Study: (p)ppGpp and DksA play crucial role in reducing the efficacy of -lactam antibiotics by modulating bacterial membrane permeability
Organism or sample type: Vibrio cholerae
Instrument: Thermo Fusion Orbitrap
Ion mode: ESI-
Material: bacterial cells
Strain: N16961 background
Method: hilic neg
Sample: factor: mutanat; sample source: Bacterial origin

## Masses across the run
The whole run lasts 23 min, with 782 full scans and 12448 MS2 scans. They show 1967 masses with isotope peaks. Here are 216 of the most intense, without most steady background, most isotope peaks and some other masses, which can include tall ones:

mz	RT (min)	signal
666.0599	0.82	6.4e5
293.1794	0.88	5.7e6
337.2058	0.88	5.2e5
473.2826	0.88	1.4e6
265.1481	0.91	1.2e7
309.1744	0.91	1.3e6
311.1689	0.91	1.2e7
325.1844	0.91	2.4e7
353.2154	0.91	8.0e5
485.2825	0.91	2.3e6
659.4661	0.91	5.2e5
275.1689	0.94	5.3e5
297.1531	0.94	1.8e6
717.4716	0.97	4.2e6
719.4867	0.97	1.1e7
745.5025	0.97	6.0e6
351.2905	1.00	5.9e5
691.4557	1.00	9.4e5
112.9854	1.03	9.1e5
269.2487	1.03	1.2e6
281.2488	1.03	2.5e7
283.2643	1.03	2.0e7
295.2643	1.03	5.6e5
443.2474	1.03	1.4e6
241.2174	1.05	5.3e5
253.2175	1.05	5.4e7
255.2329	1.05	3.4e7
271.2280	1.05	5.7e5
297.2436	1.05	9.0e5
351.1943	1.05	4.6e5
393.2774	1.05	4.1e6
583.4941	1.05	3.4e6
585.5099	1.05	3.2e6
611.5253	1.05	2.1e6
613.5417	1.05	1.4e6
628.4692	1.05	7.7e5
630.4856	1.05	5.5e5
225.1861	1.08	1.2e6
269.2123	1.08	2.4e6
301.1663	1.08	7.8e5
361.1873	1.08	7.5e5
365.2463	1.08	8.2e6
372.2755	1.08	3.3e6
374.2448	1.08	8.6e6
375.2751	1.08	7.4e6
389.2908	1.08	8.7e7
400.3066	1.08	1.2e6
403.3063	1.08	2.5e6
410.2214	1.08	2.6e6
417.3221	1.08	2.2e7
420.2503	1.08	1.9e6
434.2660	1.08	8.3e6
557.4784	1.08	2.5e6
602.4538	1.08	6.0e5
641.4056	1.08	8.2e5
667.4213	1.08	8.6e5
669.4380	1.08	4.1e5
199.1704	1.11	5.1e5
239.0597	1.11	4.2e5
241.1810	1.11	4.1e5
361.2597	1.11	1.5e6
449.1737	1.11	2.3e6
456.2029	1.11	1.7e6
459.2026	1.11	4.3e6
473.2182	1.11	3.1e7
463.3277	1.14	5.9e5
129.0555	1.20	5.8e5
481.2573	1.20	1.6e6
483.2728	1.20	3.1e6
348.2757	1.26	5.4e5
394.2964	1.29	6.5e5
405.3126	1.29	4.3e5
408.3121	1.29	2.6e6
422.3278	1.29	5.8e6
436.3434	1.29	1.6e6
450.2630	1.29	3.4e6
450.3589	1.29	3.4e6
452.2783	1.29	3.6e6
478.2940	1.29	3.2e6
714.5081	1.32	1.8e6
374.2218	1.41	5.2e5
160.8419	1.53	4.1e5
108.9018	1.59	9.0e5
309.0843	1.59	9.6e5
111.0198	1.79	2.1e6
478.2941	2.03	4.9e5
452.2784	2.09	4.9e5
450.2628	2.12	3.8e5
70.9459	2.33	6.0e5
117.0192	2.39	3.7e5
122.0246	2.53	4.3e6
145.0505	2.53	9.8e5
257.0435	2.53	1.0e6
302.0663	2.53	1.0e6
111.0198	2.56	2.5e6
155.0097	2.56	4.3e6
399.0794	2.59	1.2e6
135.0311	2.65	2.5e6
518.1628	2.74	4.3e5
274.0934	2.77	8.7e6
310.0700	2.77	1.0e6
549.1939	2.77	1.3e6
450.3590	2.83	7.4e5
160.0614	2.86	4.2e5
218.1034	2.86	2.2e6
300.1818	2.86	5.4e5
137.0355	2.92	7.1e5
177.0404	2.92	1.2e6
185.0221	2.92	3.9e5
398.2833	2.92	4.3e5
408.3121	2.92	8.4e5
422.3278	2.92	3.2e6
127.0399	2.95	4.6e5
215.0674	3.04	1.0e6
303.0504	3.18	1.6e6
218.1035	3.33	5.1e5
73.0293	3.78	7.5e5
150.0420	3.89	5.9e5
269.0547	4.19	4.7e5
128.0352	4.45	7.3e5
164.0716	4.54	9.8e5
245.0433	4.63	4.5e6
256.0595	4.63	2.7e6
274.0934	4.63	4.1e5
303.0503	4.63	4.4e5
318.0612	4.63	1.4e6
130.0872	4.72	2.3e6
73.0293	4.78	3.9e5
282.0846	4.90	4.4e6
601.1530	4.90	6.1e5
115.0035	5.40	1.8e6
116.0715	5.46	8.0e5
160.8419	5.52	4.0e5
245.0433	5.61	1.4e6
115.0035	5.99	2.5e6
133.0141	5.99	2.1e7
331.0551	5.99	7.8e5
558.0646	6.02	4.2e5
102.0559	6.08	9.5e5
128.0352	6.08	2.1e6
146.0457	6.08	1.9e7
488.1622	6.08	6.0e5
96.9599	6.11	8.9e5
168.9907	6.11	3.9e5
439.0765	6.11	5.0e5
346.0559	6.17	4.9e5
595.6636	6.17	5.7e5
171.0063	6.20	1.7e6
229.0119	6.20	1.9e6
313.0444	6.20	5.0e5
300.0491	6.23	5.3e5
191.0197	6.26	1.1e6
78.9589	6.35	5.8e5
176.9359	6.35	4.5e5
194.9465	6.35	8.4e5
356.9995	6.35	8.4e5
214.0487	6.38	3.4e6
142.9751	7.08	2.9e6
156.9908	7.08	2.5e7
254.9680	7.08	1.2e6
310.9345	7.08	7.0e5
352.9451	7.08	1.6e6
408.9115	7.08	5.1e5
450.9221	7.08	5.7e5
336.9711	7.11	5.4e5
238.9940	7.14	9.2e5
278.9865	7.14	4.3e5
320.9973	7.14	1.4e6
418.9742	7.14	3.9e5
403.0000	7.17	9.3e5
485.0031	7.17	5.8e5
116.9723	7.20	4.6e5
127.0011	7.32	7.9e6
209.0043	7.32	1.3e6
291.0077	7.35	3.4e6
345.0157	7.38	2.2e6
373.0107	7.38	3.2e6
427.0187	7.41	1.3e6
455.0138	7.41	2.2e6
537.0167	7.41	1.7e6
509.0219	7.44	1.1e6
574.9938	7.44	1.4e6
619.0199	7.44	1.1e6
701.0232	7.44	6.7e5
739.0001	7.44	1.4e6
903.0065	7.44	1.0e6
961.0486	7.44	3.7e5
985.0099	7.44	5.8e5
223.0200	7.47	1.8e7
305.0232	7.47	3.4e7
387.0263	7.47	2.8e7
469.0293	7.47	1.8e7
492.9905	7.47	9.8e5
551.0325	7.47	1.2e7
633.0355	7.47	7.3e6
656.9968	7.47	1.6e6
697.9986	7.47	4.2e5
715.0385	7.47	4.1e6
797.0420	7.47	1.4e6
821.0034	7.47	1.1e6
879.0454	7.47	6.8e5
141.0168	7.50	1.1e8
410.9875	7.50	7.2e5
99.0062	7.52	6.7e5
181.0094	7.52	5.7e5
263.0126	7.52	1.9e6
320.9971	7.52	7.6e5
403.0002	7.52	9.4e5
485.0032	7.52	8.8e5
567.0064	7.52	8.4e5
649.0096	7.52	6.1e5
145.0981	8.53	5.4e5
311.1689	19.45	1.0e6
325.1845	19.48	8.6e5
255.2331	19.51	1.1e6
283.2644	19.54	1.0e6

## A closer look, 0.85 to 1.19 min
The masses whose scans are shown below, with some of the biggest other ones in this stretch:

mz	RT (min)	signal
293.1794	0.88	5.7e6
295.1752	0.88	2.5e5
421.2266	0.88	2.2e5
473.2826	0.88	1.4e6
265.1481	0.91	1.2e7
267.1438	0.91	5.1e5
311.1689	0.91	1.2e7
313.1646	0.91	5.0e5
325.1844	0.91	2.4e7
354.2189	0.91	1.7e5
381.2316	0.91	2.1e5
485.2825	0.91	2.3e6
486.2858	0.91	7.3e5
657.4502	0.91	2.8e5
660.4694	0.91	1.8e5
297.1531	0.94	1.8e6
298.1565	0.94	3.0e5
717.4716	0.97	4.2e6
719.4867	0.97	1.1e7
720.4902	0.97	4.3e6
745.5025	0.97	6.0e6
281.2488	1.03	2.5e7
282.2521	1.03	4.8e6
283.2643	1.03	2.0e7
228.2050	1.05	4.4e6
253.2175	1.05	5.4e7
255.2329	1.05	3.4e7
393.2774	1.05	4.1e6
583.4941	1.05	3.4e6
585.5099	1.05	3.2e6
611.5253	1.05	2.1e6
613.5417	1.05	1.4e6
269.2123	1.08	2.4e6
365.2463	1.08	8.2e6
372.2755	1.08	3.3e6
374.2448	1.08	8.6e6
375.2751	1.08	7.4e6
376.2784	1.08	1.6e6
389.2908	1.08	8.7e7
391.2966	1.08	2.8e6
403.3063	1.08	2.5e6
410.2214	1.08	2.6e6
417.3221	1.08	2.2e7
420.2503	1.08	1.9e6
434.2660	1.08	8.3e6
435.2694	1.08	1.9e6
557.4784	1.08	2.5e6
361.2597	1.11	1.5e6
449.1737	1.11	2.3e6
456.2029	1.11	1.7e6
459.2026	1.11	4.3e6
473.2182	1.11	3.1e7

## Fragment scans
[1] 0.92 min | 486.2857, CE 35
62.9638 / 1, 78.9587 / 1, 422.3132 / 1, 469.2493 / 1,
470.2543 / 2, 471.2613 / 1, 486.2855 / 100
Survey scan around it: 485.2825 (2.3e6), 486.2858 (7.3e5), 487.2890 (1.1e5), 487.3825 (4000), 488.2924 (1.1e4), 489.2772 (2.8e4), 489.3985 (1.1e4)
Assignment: Best ion formula, uncertain: C29H42O4P-. The selected precursor is its M+1 isotope peak.

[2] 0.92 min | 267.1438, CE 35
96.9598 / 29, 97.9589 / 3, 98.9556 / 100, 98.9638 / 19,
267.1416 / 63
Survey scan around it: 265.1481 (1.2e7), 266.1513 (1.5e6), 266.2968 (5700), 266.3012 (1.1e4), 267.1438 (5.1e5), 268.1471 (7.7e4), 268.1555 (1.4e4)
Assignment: Reads as inorganic or metal-containing ion. Confidence 0.80.

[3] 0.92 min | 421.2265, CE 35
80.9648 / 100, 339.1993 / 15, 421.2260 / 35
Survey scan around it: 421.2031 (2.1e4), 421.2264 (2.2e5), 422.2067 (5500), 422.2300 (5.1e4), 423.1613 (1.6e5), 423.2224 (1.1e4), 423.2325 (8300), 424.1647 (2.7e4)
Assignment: Tentatively Docusate, CCCCC(CC)COC(=O)CC(C(=O)OCC(CC)CCCC)S(=O)(=O)O (C20H38O7S, [M-H]-). Confidence 0.58.
Possible structures for C20H38O7S [M-H]- (probability): Docusate, CCCCC(CC)COC(=O)CC(C(=O)OCC(CC)CCCC)S(=O)(=O)O (58%); 1,4-dioctoxy-1,4-dioxobutane-2-sulfonic acid, CCCCCCCCOC(=O)CC(C(=O)OCCCCCCCC)S(=O)(=O)O (9%); 2,3-bis(2-ethylhexyl)-2-sulfobutanedioic acid, CCCCC(CC)CC(C(=O)O)C(CC(CC)CCCC)(C(=O)O)S(=O)(=O)O (5%); 1,4-di(octan-3-yloxy)-1,4-dioxobutane-2-sulfonic acid, CCCCCC(CC)OC(=O)CC(C(=O)OC(CC)CCCCC)S(=O)(=O)O (3%); other (25%)
Assigned peaks: 421.2260: precursor; 339.1993: C19H31O3S-; 80.9648: HO3S-

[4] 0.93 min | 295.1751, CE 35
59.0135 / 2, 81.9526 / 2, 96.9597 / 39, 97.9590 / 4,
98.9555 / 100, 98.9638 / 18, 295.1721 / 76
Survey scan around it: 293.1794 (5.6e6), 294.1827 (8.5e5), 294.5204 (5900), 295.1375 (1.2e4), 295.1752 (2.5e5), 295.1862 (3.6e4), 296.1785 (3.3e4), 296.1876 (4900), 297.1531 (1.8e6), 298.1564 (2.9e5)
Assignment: Reads as inorganic or metal-containing ion. Confidence 0.80.

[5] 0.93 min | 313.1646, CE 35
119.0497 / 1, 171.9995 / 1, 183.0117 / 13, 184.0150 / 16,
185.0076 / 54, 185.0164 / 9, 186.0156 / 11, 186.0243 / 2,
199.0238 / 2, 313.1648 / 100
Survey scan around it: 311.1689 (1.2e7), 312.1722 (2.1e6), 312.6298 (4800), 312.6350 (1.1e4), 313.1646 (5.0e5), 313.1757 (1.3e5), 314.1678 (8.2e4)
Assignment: Best ion formula, uncertain: C17H27O3S-. The selected precursor is its M+2 isotope peak.

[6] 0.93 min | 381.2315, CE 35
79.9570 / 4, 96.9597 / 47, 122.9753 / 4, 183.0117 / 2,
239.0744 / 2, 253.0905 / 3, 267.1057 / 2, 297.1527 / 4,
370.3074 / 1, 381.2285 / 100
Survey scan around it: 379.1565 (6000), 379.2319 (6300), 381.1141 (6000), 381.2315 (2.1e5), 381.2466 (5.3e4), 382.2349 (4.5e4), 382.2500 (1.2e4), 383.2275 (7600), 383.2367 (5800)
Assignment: [M-H]- of C18H38O6S; a weak lead is 2-(2-tetradecoxyethoxy)ethyl hydrogen sulfate, CCCCCCCCCCCCCCOCCOCCOS(=O)(=O)O or something close to it. Confidence 0.58.
Assigned peaks: 381.2285: precursor; 297.1527: C16H25O3S-; 122.9753: C2H3O4S-; 96.9597: HO4S-

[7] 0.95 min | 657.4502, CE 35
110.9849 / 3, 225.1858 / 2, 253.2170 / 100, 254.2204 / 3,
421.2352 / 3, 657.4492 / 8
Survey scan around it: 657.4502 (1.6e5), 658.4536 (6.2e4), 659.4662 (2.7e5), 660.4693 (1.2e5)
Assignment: [M-H]- of C36H67O8P; a weak lead is CCCCCCC=CCCCCCCCC(=O)OCC(COP(=O)(O)OC)OC(=O)CCCCCCCC=CCCCCCC or something close to it. Confidence 0.52. Likely class: Glycerophospholipids.
Possible structures for C36H67O8P [M-H]- (probability): CCCCCCC=CCCCCCCCC(=O)OCC(COP(=O)(O)OC)OC(=O)CCCCCCCC=CCCCCCC (35%); CCCCC=CCCCCCCCC(=O)OCC(COP(=O)(O)OC)OC(=O)CCCCCCCC=CCCCCCCCC (9%); other (56%)
Assigned peaks: 657.4492: precursor; 253.2170: C16H29O2-

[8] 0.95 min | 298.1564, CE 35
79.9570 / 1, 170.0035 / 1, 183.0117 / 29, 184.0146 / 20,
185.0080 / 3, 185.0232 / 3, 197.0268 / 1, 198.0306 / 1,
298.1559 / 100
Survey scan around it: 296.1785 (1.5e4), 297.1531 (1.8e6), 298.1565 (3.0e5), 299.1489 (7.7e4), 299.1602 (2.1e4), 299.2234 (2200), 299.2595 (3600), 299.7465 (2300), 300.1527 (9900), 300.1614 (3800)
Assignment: Likely formula C16H26O3S ([M-H]-, ion C16H25O3S-). The selected precursor is its M+1 isotope peak. Confidence 0.93.

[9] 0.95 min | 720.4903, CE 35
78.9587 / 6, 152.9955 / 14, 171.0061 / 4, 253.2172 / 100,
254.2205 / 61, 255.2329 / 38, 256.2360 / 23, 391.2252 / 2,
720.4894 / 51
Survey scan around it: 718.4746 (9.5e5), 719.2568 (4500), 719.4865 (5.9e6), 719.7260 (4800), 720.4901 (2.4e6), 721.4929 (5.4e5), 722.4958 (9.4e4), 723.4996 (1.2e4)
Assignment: Best ion formula, uncertain: C38H72O10P-.

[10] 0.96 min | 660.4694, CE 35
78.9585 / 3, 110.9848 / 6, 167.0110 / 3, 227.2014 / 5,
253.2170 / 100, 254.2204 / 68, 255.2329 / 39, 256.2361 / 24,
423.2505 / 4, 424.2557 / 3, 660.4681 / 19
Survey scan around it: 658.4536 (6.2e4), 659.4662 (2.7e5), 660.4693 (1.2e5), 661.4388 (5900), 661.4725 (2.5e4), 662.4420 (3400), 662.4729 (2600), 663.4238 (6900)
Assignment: [M-H]- of C36H69O8P; a weak lead is CCCCCCCCCC=CCCCCCCCC(=O)OC(COC(=O)CCCCCCCCCCCC)COP(=O)(O)OC or something close to it. The selected precursor is its M+1 isotope peak. Confidence 0.52.

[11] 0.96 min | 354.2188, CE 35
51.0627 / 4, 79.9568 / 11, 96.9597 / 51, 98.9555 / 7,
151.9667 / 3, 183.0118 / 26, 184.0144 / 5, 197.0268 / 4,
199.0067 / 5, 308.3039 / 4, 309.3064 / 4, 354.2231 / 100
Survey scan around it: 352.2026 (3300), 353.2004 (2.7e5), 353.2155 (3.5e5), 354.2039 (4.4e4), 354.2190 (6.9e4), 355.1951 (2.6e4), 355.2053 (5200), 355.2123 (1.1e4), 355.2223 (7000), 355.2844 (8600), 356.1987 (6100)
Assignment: Likely copper adduct ion: CuC15H37N3O2-. Confidence 0.52.

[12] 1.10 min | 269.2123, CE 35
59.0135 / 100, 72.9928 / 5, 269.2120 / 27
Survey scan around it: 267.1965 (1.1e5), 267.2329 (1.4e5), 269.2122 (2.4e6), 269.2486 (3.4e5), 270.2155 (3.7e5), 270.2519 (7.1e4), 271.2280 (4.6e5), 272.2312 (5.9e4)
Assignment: Likely formula C16H30O3 ([M-H]-, ion C16H29O3-). Confidence 0.90.
Assigned peaks: 269.2120: precursor; 72.9928: C2HO3-; 59.0135: C2H3O2-

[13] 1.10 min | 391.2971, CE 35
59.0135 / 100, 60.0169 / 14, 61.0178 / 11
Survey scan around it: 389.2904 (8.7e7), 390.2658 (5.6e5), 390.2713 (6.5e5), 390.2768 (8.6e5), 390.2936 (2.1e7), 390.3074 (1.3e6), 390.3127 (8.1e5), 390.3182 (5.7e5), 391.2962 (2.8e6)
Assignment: Composition C21H41O6-; not identified further. The selected precursor is its M+2 isotope peak. Confidence 0.91. The spectrum may be mixed.

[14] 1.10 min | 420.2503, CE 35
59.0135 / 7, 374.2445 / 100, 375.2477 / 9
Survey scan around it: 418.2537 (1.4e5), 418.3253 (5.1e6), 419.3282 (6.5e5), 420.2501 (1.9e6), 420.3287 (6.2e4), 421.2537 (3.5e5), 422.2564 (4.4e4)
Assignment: Best ion formula, uncertain: C22H34N3O5-. Confidence 0.82. Likely class: Benzene and substituted derivatives.
Assigned peaks: 374.2445: C21H32N3O3- (loss of CH2O2); 59.0135: C2H3O2-

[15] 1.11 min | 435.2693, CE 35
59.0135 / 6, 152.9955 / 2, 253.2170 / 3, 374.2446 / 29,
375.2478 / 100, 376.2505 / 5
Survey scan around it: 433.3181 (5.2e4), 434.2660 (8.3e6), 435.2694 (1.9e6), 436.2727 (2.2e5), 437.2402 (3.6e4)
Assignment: Best ion formula, uncertain: C23H36N3O5-. The selected precursor is its M+1 isotope peak.

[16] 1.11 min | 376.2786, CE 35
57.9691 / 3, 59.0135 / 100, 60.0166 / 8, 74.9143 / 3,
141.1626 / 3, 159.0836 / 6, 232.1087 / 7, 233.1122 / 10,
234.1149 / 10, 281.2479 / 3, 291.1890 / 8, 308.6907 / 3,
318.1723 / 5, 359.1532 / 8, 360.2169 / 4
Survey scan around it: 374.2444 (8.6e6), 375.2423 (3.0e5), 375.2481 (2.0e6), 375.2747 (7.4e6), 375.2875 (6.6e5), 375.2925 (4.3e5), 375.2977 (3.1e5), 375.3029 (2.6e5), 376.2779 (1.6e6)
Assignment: Best ion formula, uncertain: C20H39O6-. The selected precursor is its M+1 isotope peak. Confidence 0.87. The spectrum may be mixed.

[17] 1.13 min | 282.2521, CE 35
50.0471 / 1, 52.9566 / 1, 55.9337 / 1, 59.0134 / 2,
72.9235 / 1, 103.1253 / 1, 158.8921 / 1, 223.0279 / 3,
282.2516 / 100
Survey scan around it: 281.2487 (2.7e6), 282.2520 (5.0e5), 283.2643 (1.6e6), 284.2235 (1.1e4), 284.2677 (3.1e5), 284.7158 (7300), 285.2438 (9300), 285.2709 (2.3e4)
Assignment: Best ion formula, uncertain: C18H33O2-. The selected precursor is its M+1 isotope peak.

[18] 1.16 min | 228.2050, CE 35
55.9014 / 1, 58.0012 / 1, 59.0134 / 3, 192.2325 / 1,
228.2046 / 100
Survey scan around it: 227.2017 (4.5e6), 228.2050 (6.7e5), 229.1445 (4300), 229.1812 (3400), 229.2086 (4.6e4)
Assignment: Likely formula C14H28O2 ([M-H]-, ion C14H27O2-). The selected precursor is its M+1 isotope peak. Confidence 0.76.

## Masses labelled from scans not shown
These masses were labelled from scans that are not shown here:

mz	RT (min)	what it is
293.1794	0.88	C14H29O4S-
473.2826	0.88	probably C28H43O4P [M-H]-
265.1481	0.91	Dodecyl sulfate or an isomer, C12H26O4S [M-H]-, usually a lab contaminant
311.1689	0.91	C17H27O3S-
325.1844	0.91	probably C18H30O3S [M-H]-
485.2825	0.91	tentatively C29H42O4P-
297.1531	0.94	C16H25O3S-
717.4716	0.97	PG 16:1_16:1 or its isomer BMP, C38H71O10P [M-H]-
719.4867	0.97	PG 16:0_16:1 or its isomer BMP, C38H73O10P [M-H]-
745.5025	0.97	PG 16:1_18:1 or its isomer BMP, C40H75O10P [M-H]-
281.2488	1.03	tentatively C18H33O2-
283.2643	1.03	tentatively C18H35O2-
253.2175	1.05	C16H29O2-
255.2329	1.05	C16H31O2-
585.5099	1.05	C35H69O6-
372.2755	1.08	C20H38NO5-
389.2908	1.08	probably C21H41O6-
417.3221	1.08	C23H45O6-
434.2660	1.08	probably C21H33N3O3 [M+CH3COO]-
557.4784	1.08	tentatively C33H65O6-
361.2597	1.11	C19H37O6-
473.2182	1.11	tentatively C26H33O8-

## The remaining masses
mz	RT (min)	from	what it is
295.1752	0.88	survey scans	probably an isotope peak of 293.1794
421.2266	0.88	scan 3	tentatively Docusate, C20H38O7S [M-H]-, usually a lab contaminant
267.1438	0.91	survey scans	probably an isotope peak of 265.1481
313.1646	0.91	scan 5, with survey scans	probably an isotope peak of 311.1689
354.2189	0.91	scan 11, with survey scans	probably an isotope peak of 353.2154
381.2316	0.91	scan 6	tentatively 2-(2-tetradecoxyethoxy)ethyl hydrogen sulfate or an isomer, C18H38O6S [M-H]-, usually a lab contaminant
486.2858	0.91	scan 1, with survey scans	probably an isotope peak of 485.2825
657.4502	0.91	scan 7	tentatively CCCCCCC=CCCCCCCCC(=O)OCC(COP(=O)(O)OC)OC(=O)CCCCCCCC=CCCCCCC or an isomer, C36H67O8P [M-H]-
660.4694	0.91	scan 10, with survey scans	probably an isotope peak of 659.4661
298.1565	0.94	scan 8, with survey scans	probably an isotope peak of 297.1531
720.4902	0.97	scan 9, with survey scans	probably an isotope peak of 719.4867
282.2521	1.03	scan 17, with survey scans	probably an isotope peak of 281.2488
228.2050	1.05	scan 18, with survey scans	probably an isotope peak of 227.2017
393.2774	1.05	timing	probably [M+Cl]- of the molecule that gives 417.3221 (C21H42O4)
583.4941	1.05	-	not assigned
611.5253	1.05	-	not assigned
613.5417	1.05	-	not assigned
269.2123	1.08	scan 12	probably C16H30O3 [M-H]-
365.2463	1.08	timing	probably [M+Cl]- of the molecule that gives 389.2908 (C19H38O4)
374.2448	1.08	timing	probably [M-H]- of the molecule that gives 434.2660 (C21H33N3O3)
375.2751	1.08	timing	probably [M+HCOO]- of the molecule that gives 389.2908 (C19H38O4)
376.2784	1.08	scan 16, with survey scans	probably an isotope peak of 375.2751
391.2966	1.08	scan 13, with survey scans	probably an isotope peak of 389.2908
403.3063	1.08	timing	probably [M+HCOO]- of the molecule that gives 417.3221 (C21H42O4)
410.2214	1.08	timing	probably [M+Cl]- of the molecule that gives 434.2660 (C21H33N3O3)
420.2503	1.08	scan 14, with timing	probably [M+HCOO]- of the molecule that gives 434.2660 (C21H33N3O3)
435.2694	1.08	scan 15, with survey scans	probably an isotope peak of 434.2660
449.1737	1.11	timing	probably [M+Cl]- of the molecule that gives 473.2182 (tentatively C24H30O6)
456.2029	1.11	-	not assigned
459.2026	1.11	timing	probably [M+HCOO]- of the molecule that gives 473.2182 (tentatively C24H30O6)

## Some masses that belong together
- At 1.08 min, 4 masses probably come from one molecule, C21H33N3O3: 434.2660 [M+CH3COO]-, 374.2448 [M-H]-, 420.2503 [M+HCOO]- and 410.2214 [M+Cl]-.
- At 1.08 min, 3 masses probably come from one molecule, C19H38O4: 389.2908 [M+CH3COO]-, 375.2751 [M+HCOO]- and 365.2463 [M+Cl]-.
- At 1.08 min, 3 masses probably come from one molecule, C21H42O4: 417.3221 [M+CH3COO]-, 403.3063 [M+HCOO]- and 393.2774 [M+Cl]-.
- At 1.11 min, 3 masses probably come from one molecule, C24H30O6: 473.2182 [M+CH3COO]-, 459.2026 [M+HCOO]- and 449.1737 [M+Cl]-.